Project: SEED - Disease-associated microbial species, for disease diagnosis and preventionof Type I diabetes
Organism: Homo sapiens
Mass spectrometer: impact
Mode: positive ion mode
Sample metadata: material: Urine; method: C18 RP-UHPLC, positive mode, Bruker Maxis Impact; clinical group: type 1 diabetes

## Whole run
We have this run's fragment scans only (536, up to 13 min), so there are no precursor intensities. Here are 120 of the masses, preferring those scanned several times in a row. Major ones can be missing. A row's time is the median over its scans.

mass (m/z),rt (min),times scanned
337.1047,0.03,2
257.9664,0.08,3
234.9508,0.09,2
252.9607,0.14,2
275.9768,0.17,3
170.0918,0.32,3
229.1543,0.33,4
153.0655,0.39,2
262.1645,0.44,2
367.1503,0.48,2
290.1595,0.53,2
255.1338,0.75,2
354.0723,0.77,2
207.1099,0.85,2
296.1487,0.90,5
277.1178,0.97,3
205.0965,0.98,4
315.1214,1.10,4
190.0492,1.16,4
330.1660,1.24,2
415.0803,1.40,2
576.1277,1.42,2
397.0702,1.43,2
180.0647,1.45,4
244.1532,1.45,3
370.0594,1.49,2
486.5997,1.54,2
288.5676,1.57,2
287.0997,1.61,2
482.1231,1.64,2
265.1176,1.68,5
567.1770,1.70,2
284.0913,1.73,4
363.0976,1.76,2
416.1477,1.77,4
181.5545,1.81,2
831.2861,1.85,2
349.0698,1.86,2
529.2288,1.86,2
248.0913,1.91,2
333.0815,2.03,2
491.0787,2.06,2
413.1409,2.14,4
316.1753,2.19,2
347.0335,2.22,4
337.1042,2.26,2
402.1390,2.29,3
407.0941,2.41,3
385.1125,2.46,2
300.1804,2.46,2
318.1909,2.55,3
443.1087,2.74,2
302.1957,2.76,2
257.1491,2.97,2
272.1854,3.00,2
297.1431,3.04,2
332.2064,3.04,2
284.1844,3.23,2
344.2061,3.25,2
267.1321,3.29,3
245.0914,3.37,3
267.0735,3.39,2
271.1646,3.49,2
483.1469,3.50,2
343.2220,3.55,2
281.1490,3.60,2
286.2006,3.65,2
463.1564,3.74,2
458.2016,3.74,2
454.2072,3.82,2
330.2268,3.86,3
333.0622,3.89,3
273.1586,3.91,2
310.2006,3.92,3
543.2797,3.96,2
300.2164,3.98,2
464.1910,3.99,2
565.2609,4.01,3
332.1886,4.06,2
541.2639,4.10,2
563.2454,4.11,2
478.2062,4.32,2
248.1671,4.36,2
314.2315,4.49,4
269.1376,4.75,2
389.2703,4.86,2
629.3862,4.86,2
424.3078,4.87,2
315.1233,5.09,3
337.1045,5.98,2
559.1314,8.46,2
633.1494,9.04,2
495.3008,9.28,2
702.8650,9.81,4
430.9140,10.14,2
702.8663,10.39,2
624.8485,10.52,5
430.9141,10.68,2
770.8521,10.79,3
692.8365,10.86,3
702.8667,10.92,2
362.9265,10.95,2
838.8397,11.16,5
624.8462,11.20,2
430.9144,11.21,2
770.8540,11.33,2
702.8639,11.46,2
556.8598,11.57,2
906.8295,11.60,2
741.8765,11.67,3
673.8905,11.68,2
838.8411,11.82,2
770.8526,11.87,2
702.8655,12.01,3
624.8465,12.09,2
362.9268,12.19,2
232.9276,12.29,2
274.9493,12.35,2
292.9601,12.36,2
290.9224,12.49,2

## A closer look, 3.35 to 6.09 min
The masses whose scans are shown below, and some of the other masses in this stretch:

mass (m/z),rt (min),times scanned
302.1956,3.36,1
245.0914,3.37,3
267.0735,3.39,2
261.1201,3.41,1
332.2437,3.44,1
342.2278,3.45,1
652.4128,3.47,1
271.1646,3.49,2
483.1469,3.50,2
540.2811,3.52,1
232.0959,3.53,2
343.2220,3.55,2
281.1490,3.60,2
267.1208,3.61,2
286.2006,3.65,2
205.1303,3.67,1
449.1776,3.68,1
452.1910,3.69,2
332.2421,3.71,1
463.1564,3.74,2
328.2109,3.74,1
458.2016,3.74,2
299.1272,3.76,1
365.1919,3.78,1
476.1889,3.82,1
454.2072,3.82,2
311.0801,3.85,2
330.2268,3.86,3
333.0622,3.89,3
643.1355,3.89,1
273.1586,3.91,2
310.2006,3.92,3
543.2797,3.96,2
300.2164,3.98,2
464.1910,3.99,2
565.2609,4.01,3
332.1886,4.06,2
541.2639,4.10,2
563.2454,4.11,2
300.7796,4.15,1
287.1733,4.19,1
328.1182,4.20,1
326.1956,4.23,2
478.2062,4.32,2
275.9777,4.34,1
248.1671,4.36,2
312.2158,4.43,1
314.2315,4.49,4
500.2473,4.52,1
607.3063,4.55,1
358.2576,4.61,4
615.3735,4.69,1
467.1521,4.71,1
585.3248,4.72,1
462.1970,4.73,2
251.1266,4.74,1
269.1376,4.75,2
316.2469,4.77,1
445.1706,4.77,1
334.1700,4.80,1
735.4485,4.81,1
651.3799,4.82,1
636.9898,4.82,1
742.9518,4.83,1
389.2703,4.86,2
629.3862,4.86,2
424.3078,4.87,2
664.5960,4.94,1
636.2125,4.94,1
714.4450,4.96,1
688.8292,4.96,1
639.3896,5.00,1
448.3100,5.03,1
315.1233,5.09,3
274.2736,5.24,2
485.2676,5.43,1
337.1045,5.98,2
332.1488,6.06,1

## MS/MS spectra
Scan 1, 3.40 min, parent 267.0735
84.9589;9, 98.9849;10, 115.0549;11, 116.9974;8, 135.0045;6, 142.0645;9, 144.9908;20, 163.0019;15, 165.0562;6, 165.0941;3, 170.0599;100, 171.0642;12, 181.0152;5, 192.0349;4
Likely formula C13H12N2O3 ([M+Na]+, ion C13H12N2NaO3+). Class: Carboxylic acids and derivatives.
Assigned peaks: 135.0045 C5H4NaO3+; 142.0645 C10H8N+; 170.0599 C11H8NO+
Candidates for C13H12N2O3 [M+Na]+, with the chance of each: 0.49 Indolyl-3-acryloylglycine, O=C(O)CNC(=O)C=Cc1c[nH]c2ccccc12; 0.18 2-[3-(1H-indol-2-yl)prop-2-enoylamino]acetic acid, O=C(O)CNC(=O)C=Cc1cc2ccccc2[nH]1; 0.33 not listed

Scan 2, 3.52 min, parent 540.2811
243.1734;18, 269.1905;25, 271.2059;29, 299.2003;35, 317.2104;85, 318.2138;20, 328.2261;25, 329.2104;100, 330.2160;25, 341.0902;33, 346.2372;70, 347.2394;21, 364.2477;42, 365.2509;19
Best ion formula, uncertain: C27H42NO10+.
Assigned peaks: 243.1734 C17H23O+; 271.2059 C19H27O+; 299.2003 C20H27O2+; 317.2104 C20H29O3+; 328.2261 C21H30NO2+; 329.2104 C21H29O3+; 346.2372 C21H32NO3+; 364.2477 C21H34NO4+

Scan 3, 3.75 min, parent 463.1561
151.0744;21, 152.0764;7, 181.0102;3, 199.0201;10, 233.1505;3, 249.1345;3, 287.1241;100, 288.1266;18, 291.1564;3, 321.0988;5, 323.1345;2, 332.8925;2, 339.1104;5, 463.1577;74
Likely formula C21H28O10 ([M+Na]+, ion C21H28NaO10+). Another ion of the same compound would help confirm this.
Assigned peaks: 151.0744 C9H11O2+; 199.0201 C6H8NaO6+; 287.1241 C15H20NaO4+; 463.1577 C21H28NaO10+ (precursor)

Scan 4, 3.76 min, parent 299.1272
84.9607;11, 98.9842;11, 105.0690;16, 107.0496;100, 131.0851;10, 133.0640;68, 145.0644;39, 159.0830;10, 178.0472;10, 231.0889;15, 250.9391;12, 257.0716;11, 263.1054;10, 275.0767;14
Likely formula C18H18O4 ([M+H]+, ion C18H19O4+).
Assigned peaks: 105.0690 C8H9+; 107.0496 C7H7O+; 131.0851 C10H11+; 133.0640 C9H9O+; 145.0644 C10H9O+; 263.1054 C18H15O2+
Candidates for C18H18O4 [M+H]+, with the chance of each: 0.28 Enterolactone, O=C1OCC(Cc2cccc(O)c2)C1Cc1cccc(O)c1; 0.07 3,4-bis[(4-hydroxyphenyl)methyl]oxolan-2-one, O=C1OCC(Cc2ccc(O)cc2)C1Cc1ccc(O)cc1; 0.65 not listed

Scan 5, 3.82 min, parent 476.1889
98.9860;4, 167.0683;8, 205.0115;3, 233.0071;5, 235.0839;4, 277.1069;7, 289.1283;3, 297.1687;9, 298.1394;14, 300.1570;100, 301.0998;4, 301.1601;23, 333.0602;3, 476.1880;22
Likely formula C22H31NO9 ([M+Na]+, ion C22H31NNaO9+). Another ion of the same compound would help confirm this.
Assigned peaks: 167.0683 C7H12NaO3+; 277.1069 C15H17O5+; 297.1687 C16H25O5+; 298.1394 C16H21NNaO3+; 300.1570 C16H23NNaO3+; 476.1880 C22H31NNaO9+ (precursor)

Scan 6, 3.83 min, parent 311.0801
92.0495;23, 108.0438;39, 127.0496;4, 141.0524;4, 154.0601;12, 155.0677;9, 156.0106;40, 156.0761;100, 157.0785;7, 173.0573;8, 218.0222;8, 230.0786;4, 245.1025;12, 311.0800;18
[M+H]+ of C12H14N4O4S, probably Sulfadimethoxine, COc1cc(NS(=O)(=O)c2ccc(N)cc2)nc(OC)n1.
Assigned peaks: 92.0495 C6H6N+; 108.0438 C6H6NO+; 154.0601 C6H8N3O2+; 156.0106 C6H6NO2S+; 156.0761 C6H10N3O2+; 218.0222 C6H8N3O4S+; 245.1025 C12H13N4O2+; 311.0800 C12H15N4O4S+ (precursor)
Candidates for C12H14N4O4S [M+H]+, with the chance of each: 0.79 Sulfadimethoxine, COc1cc(NS(=O)(=O)c2ccc(N)cc2)nc(OC)n1; 0.09 sulphamoprine, COc1cc(OC)nc(NS(=O)(=O)c2ccc(N)cc2)n1; 0.05 Sulfadoxine, COc1ncnc(NS(=O)(=O)c2ccc(N)cc2)c1OC; 0.07 not listed

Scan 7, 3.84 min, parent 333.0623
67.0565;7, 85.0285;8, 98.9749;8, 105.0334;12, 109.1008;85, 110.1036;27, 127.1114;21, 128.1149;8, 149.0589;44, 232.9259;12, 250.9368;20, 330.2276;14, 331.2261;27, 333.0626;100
Elutes with scan 6, and the two masses fit one molecule, C12H14N4O4S, as [M+H]+ there and [M+Na]+ here. Going by this scan only: Reads as inorganic or metal-containing ion. This scan alone may not settle the call.

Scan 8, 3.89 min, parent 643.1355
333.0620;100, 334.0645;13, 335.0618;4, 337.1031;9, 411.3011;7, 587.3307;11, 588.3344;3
Elutes with scan 6, and together they fit one molecule, C12H14N4O4S, as [M+H]+ there and [2M+Na]+ here. That would make the ion C24H28N8NaO8S2+.

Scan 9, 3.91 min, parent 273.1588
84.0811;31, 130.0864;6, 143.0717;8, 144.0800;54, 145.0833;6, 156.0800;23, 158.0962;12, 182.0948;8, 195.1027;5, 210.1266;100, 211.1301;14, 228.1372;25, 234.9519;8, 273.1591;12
Best ion formula, uncertain: C16H21N2O2+. This scan alone may not settle the call.
Assigned peaks: 84.0811 C5H10N+; 130.0864 C6H12NO2+; 144.0800 C10H10N+; 156.0800 C11H10N+; 158.0962 C11H12N+; 182.0948 C13H12N+; 210.1266 C15H16N+; 228.1372 C15H18NO+; 273.1591 C16H21N2O2+ (precursor)

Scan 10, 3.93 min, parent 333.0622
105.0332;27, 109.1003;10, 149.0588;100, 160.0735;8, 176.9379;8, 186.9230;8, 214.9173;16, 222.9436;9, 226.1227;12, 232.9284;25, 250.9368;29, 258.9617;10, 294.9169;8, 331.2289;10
Comes out with scan 6, and together they fit one molecule, C12H14N4O4S, as [M+H]+ there and [M+Na]+ here. [M+Na]+ of C12H14N4O4S, probably Sulfadimethoxine, COc1cc(NS(=O)(=O)c2ccc(N)cc2)nc(OC)n1. Another ion of the same compound would help confirm this.
Assigned peaks: 105.0332 C7H5O+; 109.1003 C8H13+; 149.0588 C9H9O2+; 160.0735 C8H11NNaO+

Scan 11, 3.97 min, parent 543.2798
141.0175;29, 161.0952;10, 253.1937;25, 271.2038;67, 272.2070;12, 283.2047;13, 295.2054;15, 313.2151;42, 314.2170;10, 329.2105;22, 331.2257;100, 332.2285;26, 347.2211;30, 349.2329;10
Likely formula C27H42O11 ([M+H]+, ion C27H43O11+).
Assigned peaks: 141.0175 C6H5O4+; 161.0952 C11H13O+; 253.1937 C19H25+; 271.2038 C19H27O+; 283.2047 C20H27O+; 295.2054 C21H27O+; 313.2151 C21H29O2+; 329.2105 C21H29O3+; 331.2257 C21H31O3+; 347.2211 C21H31O4+
Candidates for C27H42O11 [M+H]+, with the chance of each: 0.23 CC12CCC(OC3OC(C(=O)O)C(O)C(O)C3O)CC1CCC1C2C(=O)CC2(C)C1CCC2(O)C(O)CO; 0.13 Cortolone-3-glucuronide, CC12CC(OC3OC(C(=O)O)C(O)C(O)C3O)CCC1CCC1C2C(=O)CC2(C)C1CCC2(O)C(O)CO; 0.05 CC12CCC(O)CC1CCC1C2C(O)CC2(C)C1CCC2(O)C(=O)COC1OC(C(=O)O)C(O)C(O)C1O; 0.59 not listed

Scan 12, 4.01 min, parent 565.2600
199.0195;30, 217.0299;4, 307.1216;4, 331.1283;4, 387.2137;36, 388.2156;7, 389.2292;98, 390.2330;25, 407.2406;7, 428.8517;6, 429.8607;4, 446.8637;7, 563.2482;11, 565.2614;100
Comes out with scan 11, and the two masses fit one molecule, C27H42O11, as [M+H]+ there and [M+Na]+ here. That would make the ion C27H42NaO11+.
Assigned peaks: 389.2292 C21H34NaO5+; 565.2614 C27H42NaO11+ (precursor)
Candidates for C27H42O11 [M+Na]+, with the chance of each: 0.19 Cortolone-3-glucuronide, CC12CC(OC3OC(C(=O)O)C(O)C(O)C3O)CCC1CCC1C2C(=O)CC2(C)C1CCC2(O)C(O)CO; 0.10 CC12CCC(O)CC1CCC1C2C(O)CC2(C)C1CCC2(O)C(=O)COC1OC(C(=O)O)C(O)C(O)C1O; 0.07 CC12CCC(OC3OC(C(=O)O)C(O)C(O)C3O)CC1CCC1C2C(O)CC2(C)C1CCC2(O)C(=O)CO; 0.05 CC12CC(=O)C(OC3OC(C(=O)O)C(O)C(O)C3O)CC1CCC1C2C(O)CC2(C)C1CCC2(O)CCO; 0.59 not listed

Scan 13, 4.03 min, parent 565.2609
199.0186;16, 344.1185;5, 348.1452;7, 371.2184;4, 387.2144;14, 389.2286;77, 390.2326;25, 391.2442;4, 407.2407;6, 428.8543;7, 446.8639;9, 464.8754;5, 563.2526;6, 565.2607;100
Appears at about the same time as scan 11, and the two masses fit one molecule, C27H42O11, as [M+H]+ there and [M+Na]+ here. The ion is then C27H42NaO11+.
Assigned peaks: 371.2184 C21H32NaO4+; 389.2286 C21H34NaO5+; 391.2442 C21H36NaO5+; 565.2607 C27H42NaO11+ (precursor)
Candidates for C27H42O11 [M+Na]+, with the chance of each: 0.29 Cortolone-3-glucuronide, CC12CC(OC3OC(C(=O)O)C(O)C(O)C3O)CCC1CCC1C2C(=O)CC2(C)C1CCC2(O)C(O)CO; 0.04 CC12CCC(O)CC1CCC1C2C(O)CC2(C)C1CCC2(O)C(=O)COC1OC(C(=O)O)C(O)C(O)C1O; 0.03 CC12CCC(OC3OC(C(=O)O)C(O)C(O)C3O)CC1CCC1C2C(O)CC2(C)C1CCC2(O)C(=O)CO; 0.64 not listed

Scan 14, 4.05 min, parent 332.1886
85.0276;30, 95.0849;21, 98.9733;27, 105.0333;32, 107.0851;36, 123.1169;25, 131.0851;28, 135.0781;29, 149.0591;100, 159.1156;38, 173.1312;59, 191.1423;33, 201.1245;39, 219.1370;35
Best ion formula, uncertain: C16H30NO4S+. This scan alone may not settle the call.
Assigned peaks: 85.0276 C4H5O2+; 95.0849 C7H11+; 105.0333 C7H5O+; 107.0851 C8H11+; 123.1169 C9H15+; 131.0851 C10H11+; 149.0591 C9H9O2+; 159.1156 C12H15+; 173.1312 C13H17+; 191.1423 C13H19O+; 219.1370 C14H19O2+

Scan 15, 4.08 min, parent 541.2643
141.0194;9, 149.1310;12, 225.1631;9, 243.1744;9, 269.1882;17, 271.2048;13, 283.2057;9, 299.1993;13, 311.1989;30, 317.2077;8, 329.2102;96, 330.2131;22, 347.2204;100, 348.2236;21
Tentatively CC12CCC(OC3OC(C(=O)O)C(O)C(O)C3O)CC1CCC1C2C(=O)CC2(C)C1CCC2(O)C(=O)CO or a related isomer (C27H40O11, [M+H]+).
Assigned peaks: 149.1310 C11H17+; 225.1631 C17H21+; 243.1744 C17H23O+; 269.1882 C19H25O+; 271.2048 C19H27O+; 283.2057 C20H27O+; 299.1993 C20H27O2+; 311.1989 C21H27O2+; 329.2102 C21H29O3+; 347.2204 C21H31O4+
Candidates for C27H40O11 [M+H]+, with the chance of each: 0.33 CC12CCC(OC3OC(C(=O)O)C(O)C(O)C3O)CC1CCC1C2C(=O)CC2(C)C1CCC2(O)C(=O)CO; 0.23 CC12CCC(O)CC1CCC1C2C(=O)CC2(C)C1CCC2(O)C(=O)COC1OC(C(=O)O)C(O)C(O)C1O; 0.44 not listed

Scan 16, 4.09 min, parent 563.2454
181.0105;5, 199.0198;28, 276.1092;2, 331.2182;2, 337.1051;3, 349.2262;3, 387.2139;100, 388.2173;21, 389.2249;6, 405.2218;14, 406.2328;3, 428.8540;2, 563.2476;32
Elutes with scan 15, and the two masses fit one molecule, C27H40O11, as [M+H]+ there and [M+Na]+ here. That would make the ion C27H40NaO11+.
Assigned peaks: 181.0105 C6H6NaO5+; 199.0198 C6H8NaO6+; 387.2139 C21H32NaO5+; 405.2218 C21H34NaO6+; 563.2476 C27H40NaO11+ (precursor)
Candidates for C27H40O11 [M+Na]+, with the chance of each: 0.16 Tetrahydroaldosterone-3-glucuronide, CC12CCC(OC3OC(C(=O)O)C(O)C(O)C3O)CC1CCC1C2C2CC3(C(O)O2)C(C(=O)CO)CCC13; 0.12 CC12CCC(O)CC1CCC1C2C(=O)CC2(C)C1CCC2(O)C(=O)COC1OC(C(=O)O)C(O)C(O)C1O; 0.72 not listed

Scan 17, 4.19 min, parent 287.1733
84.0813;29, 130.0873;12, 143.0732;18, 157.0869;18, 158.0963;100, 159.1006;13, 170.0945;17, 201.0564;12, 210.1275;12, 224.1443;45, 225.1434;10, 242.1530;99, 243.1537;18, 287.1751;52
Losses from the precursor: CH3NO to 242.1530. Low-mass fragments fit 158.0963 C11H12N+.

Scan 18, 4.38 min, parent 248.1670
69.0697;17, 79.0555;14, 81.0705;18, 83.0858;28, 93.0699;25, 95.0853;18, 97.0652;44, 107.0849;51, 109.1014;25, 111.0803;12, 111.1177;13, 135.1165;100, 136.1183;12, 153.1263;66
Ion formula C12H26NO2S+; adduct and structure open. This scan alone may not settle the call.
Assigned peaks: 69.0697 C5H9+; 81.0705 C6H9+; 83.0858 C6H11+; 93.0699 C7H9+; 95.0853 C7H11+; 97.0652 C6H9O+; 107.0849 C8H11+; 109.1014 C8H13+; 111.0803 C7H11O+; 135.1165 C10H15+; 153.1263 C10H17O+

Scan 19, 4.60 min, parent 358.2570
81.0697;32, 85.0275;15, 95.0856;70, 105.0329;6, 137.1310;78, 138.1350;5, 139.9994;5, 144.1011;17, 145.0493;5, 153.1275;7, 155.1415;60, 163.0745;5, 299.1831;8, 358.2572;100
Likely formula C19H35NO5 ([M+H]+, ion C19H36NO5+).
Assigned peaks: 81.0697 C6H9+; 85.0275 C4H5O2+; 95.0856 C7H11+; 105.0329 C7H5O+; 144.1011 C7H14NO2+; 145.0493 C6H9O4+; 153.1275 C10H17O+; 155.1415 C10H19O+; 163.0745 C10H11O2+; 299.1831 C16H27O5+; 358.2572 C19H36NO5+ (precursor)

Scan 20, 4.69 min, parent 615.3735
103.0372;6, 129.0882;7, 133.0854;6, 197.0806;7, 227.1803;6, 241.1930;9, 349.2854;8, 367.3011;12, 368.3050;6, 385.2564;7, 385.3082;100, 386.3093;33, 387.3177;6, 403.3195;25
Likely formula C32H54O11 ([M+H]+, ion C32H55O11+).
Assigned peaks: 133.0854 C6H13O3+; 197.0806 C10H13O4+; 241.1930 C18H25+; 385.2564 C21H37O6+; 385.3082 C26H41O2+; 403.3195 C26H43O3+

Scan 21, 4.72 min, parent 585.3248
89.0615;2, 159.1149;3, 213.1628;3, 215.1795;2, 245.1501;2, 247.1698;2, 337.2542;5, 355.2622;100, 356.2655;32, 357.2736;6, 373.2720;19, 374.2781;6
C30H48O11, seen as [M+H]+. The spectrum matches Cholic acid glucuronide, CC(CCC(=O)O)C1CCC2C3C(O)CC4CC(OC5OC(C(=O)O)C(O)C(O)C5O)CCC4(C)C3CC(O)C12C (MSI level 2). Isomers are not excluded.
Assigned peaks: 213.1628 C16H21+; 215.1795 C16H23+; 355.2622 C24H35O2+; 373.2720 C24H37O3+

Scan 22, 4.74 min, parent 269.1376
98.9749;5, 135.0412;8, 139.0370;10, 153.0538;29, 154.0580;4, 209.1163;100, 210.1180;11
[M+H]+ of C14H20O5; best candidate, uncertain: CCCCCc1oc(CCC(=O)O)c(C(=O)O)c1C.
Assigned peaks: 153.0538 C8H9O3+; 209.1163 C12H17O3+
Candidates for C14H20O5 [M+H]+, with the chance of each: 0.62 CCCCCc1oc(CCC(=O)O)c(C(=O)O)c1C; 0.38 not listed

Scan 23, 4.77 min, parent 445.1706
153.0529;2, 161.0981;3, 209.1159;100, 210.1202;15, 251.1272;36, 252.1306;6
Likely formula C20H28O11 ([M+H]+, ion C20H29O11+).
Assigned peaks: 209.1159 C12H17O3+; 251.1272 C14H19O4+
Candidates for C20H28O11 [M+H]+, with the chance of each: 0.11 CCCCCc1oc(CCC(=O)OC2OC(C(=O)O)C(O)C(O)C2O)c(C(=O)O)c1C (in silico); 0.89 not listed

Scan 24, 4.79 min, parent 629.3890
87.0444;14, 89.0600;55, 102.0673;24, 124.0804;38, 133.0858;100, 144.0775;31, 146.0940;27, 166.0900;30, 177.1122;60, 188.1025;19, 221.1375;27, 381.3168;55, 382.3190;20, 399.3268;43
Likely formula C33H56O11 ([M+H]+, ion C33H57O11+). Another ion of the same compound would help confirm this.
Assigned peaks: 87.0444 C4H7O2+; 89.0600 C4H9O2+; 133.0858 C6H13O3+; 177.1122 C8H17O4+; 221.1375 C10H21O5+

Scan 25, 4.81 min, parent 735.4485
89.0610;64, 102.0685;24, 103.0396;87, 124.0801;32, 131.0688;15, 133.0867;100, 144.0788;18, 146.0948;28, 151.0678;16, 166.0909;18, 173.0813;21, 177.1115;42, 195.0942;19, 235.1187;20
Unassigned.

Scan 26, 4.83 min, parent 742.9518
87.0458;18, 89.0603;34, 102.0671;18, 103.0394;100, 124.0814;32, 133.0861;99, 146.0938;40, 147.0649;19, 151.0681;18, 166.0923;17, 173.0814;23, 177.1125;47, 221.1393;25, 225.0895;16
Low-mass fragments fit 133.0861 C6H13O3+, 103.0394 C4H7O3+. Often a marker: 133.0861 (polyethylene glycol unit); isomers are possible.

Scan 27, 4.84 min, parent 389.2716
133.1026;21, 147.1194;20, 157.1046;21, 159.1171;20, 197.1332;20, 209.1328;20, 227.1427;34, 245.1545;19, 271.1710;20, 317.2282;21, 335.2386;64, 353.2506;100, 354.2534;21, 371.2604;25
Losses from the precursor: H2O to 371.2604, 2 H2O to 353.2506, 3 H2O to 335.2386.

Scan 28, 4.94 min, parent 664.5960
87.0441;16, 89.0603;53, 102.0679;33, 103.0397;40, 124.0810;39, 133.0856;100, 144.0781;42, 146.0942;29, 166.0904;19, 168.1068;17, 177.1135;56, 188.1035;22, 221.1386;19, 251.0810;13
Low-mass fragments fit 133.0856 C6H13O3+, 87.0441 C4H7O2+. Often a marker: 133.0856 (polyethylene glycol unit); isomers are possible.

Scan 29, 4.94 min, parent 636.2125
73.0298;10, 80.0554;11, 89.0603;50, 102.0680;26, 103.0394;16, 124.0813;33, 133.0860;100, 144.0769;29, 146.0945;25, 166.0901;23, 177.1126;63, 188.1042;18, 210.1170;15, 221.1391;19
Low-mass fragments fit 133.0860 C6H13O3+, 103.0394 C4H7O3+. Often a marker: 133.0860 (polyethylene glycol unit); isomers are possible.

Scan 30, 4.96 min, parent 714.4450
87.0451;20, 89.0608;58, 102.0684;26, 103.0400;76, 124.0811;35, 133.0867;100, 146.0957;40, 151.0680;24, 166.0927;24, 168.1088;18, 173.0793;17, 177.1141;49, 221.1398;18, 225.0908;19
Low-mass fragments fit 146.0957 C10H12N+.

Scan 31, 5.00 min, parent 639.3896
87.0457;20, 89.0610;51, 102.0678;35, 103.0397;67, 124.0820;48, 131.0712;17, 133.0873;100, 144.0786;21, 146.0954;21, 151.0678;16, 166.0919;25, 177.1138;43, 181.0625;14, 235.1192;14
Low-mass fragments fit 146.0954 C10H12N+.

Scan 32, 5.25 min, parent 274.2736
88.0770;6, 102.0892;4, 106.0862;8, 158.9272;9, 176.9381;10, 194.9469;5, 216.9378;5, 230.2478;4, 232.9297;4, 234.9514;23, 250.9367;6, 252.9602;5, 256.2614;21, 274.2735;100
Ion formula C16H36NO2+; adduct and structure open.

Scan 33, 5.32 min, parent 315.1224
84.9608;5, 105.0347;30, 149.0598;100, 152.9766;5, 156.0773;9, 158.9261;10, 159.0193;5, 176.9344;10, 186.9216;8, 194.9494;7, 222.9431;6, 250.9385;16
[M+H]+ of C18H18O5, probably Diethylene glycol dibenzoate, O=C(OCCOCCOC(=O)c1ccccc1)c1ccccc1. This scan alone may not settle the call.
Assigned peaks: 149.0598 C9H9O2+
Candidates for C18H18O5 [M+H]+, with the chance of each: 0.82 Diethylene glycol dibenzoate, O=C(OCCOCCOC(=O)c1ccccc1)c1ccccc1; 0.18 not listed

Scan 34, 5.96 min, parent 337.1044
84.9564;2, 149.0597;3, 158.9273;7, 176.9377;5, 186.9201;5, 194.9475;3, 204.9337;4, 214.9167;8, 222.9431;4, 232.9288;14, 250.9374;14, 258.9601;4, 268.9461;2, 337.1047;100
Best ion formula, uncertain: C18H18NaO5+. This scan alone may not settle the call.

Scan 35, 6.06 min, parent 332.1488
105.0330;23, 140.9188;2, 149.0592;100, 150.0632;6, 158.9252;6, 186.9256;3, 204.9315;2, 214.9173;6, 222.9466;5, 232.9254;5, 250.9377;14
[M+NH4]+ of C18H18O5, probably Diethylene glycol dibenzoate, O=C(OCCOCCOC(=O)c1ccccc1)c1ccccc1.
Assigned peaks: 105.0330 C7H5O+ benzoyl; 149.0592 C9H9O2+
Candidates for C18H18O5 [M+NH4]+, with the chance of each: 0.87 Diethylene glycol dibenzoate, O=C(OCCOCCOC(=O)c1ccccc1)c1ccccc1; 0.04 1-(1-benzoyloxyethoxy)ethyl benzoate, CC(OC(=O)c1ccccc1)OC(C)OC(=O)c1ccccc1; 0.09 not listed

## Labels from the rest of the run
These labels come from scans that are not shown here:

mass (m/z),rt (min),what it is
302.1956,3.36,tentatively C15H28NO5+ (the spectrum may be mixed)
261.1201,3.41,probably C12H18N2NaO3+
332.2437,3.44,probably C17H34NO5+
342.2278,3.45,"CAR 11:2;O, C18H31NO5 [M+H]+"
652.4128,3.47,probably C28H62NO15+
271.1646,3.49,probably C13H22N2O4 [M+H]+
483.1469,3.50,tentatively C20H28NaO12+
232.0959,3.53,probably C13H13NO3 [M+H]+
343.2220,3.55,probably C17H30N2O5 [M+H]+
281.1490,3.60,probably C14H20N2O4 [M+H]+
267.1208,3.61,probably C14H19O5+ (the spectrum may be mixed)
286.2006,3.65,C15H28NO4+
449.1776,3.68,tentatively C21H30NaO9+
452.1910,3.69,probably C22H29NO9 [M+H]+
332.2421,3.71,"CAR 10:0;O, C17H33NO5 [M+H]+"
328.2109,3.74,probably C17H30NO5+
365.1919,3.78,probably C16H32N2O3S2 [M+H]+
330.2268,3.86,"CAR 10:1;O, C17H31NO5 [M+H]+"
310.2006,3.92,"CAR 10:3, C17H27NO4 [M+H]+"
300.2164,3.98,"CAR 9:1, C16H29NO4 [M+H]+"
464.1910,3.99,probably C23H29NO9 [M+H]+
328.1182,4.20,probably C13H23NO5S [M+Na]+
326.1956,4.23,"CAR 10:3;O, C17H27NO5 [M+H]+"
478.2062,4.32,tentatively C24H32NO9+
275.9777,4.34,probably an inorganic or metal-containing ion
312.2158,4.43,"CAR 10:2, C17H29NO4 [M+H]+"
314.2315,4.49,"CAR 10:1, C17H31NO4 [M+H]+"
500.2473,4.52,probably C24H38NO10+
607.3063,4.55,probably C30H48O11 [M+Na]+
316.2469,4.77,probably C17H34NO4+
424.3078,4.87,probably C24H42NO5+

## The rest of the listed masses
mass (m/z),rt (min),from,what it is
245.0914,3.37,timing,probably [M+H]+ of the molecule that gives 267.0735 (C13H12N2O3)
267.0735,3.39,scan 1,probably C13H12N2O3 [M+Na]+
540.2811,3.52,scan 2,tentatively C27H42NO10+
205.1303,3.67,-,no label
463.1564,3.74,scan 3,probably C21H28O10 [M+Na]+
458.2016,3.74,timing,probably [M+NH4]+ of the molecule that gives 463.1564 (C21H28O10)
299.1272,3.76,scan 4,probably C18H18O4 [M+H]+
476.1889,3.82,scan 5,probably C22H31NO9 [M+Na]+
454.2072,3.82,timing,probably [M+H]+ of the molecule that gives 476.1889 (C22H31NO9)
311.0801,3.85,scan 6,"likely Sulfadimethoxine, C12H14N4O4S [M+H]+, often an added standard"
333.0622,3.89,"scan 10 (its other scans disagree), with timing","probably [M+Na]+ of the molecule that gives 311.0801 (likely Sulfadimethoxine), often an added standard"
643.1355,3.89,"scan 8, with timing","probably [2M+Na]+ of the molecule that gives 311.0801 (likely Sulfadimethoxine), often an added standard"
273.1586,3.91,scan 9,tentatively C16H21N2O2+
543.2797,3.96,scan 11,probably C27H42O11 [M+H]+
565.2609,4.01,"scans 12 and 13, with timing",probably [M+Na]+ of the molecule that gives 543.2797 (C27H42O11)
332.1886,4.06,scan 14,tentatively C16H30NO4S+
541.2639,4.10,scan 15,"tentatively CC12CCC(OC3OC(C(=O)O)C(O)C(O)C3O)CC1CCC1C2C(=O)CC2(C)C1CCC2(O)C(=O)CO or an isomer, C27H40O11 [M+H]+"
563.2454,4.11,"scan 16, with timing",probably [M+Na]+ of the molecule that gives 541.2639 (C27H40O11)
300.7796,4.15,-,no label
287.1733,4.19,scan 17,no label
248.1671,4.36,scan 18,probably C12H26NO2S+
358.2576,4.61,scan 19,probably C19H35NO5 [M+H]+
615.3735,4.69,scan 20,probably C32H54O11 [M+H]+
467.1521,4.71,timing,probably [M+Na]+ of the molecule that gives 445.1706 (C20H28O11)
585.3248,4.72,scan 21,"putatively Cholic acid glucuronide or an isomer, C30H48O11 [M+H]+"
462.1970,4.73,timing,probably [M+NH4]+ of the molecule that gives 445.1706 (C20H28O11)
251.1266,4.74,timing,probably [M+H-H2O]+ of the molecule that gives 269.1376 (tentatively CCCCCc1oc(CCC(=O)O)c(C(=O)O)c1C)
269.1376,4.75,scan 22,"tentatively CCCCCc1oc(CCC(=O)O)c(C(=O)O)c1C, C14H20O5 [M+H]+"
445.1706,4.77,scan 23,probably C20H28O11 [M+H]+
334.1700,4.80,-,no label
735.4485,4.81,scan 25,no label
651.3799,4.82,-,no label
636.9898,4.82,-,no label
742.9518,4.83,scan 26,no label
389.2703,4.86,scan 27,no label
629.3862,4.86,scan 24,probably C33H56O11 [M+H]+
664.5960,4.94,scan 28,no label
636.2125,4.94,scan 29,no label
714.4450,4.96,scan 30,no label
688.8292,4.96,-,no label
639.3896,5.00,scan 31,no label
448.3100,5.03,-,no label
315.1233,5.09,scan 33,"likely Diethylene glycol dibenzoate, C18H18O5 [M+H]+, usually a lab contaminant"
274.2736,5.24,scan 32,probably C16H36NO2+
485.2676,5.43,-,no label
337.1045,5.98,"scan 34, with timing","probably [M+Na]+ of the molecule that gives 332.1488 (likely Diethylene glycol dibenzoate), usually a lab contaminant"
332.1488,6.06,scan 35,"likely Diethylene glycol dibenzoate, C18H18O5 [M+NH4]+, usually a lab contaminant"

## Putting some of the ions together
- At 3.39 min, 2 masses probably come from one molecule, C13H12N2O3: 267.0735 [M+Na]+ and 245.0914 [M+H]+.
- At 3.74 min, 2 masses probably come from one molecule, C21H28O10: 463.1564 [M+Na]+ and 458.2016 [M+NH4]+.
- At 3.82 min, 2 masses probably come from one molecule, C22H31NO9: 476.1889 [M+Na]+ and 454.2072 [M+H]+.
- At 3.85 min, 3 masses probably come from one molecule, likely Sulfadimethoxine (C12H14N4O4S), often an added standard: 311.0801 [M+H]+, 333.0622 [M+Na]+ and 643.1355 [2M+Na]+.
- At 3.96 min, 2 masses probably come from one molecule, C27H42O11: 543.2797 [M+H]+ and 565.2609 [M+Na]+.
- At 4.10 min, 2 masses probably come from one molecule, tentatively CC12CCC(OC3OC(C(=O)O)C(O)C(O)C3O)CC1CCC1C2C(=O)CC2(C)C1CCC2(O)C(=O)CO or an isomer (C27H40O11): 541.2639 [M+H]+ and 563.2454 [M+Na]+.
- At 4.75 min, 2 masses probably come from one molecule, tentatively CCCCCc1oc(CCC(=O)O)c(C(=O)O)c1C (C14H20O5): 269.1376 [M+H]+ and 251.1266 [M+H-H2O]+.
- At 4.77 min, 3 masses probably come from one molecule, C20H28O11: 445.1706 [M+H]+, 467.1521 [M+Na]+ and 462.1970 [M+NH4]+.
- At 6.06 min, 2 masses probably come from one molecule, likely Diethylene glycol dibenzoate (C18H18O5), usually a lab contaminant: 332.1488 [M+NH4]+ and 337.1045 [M+Na]+.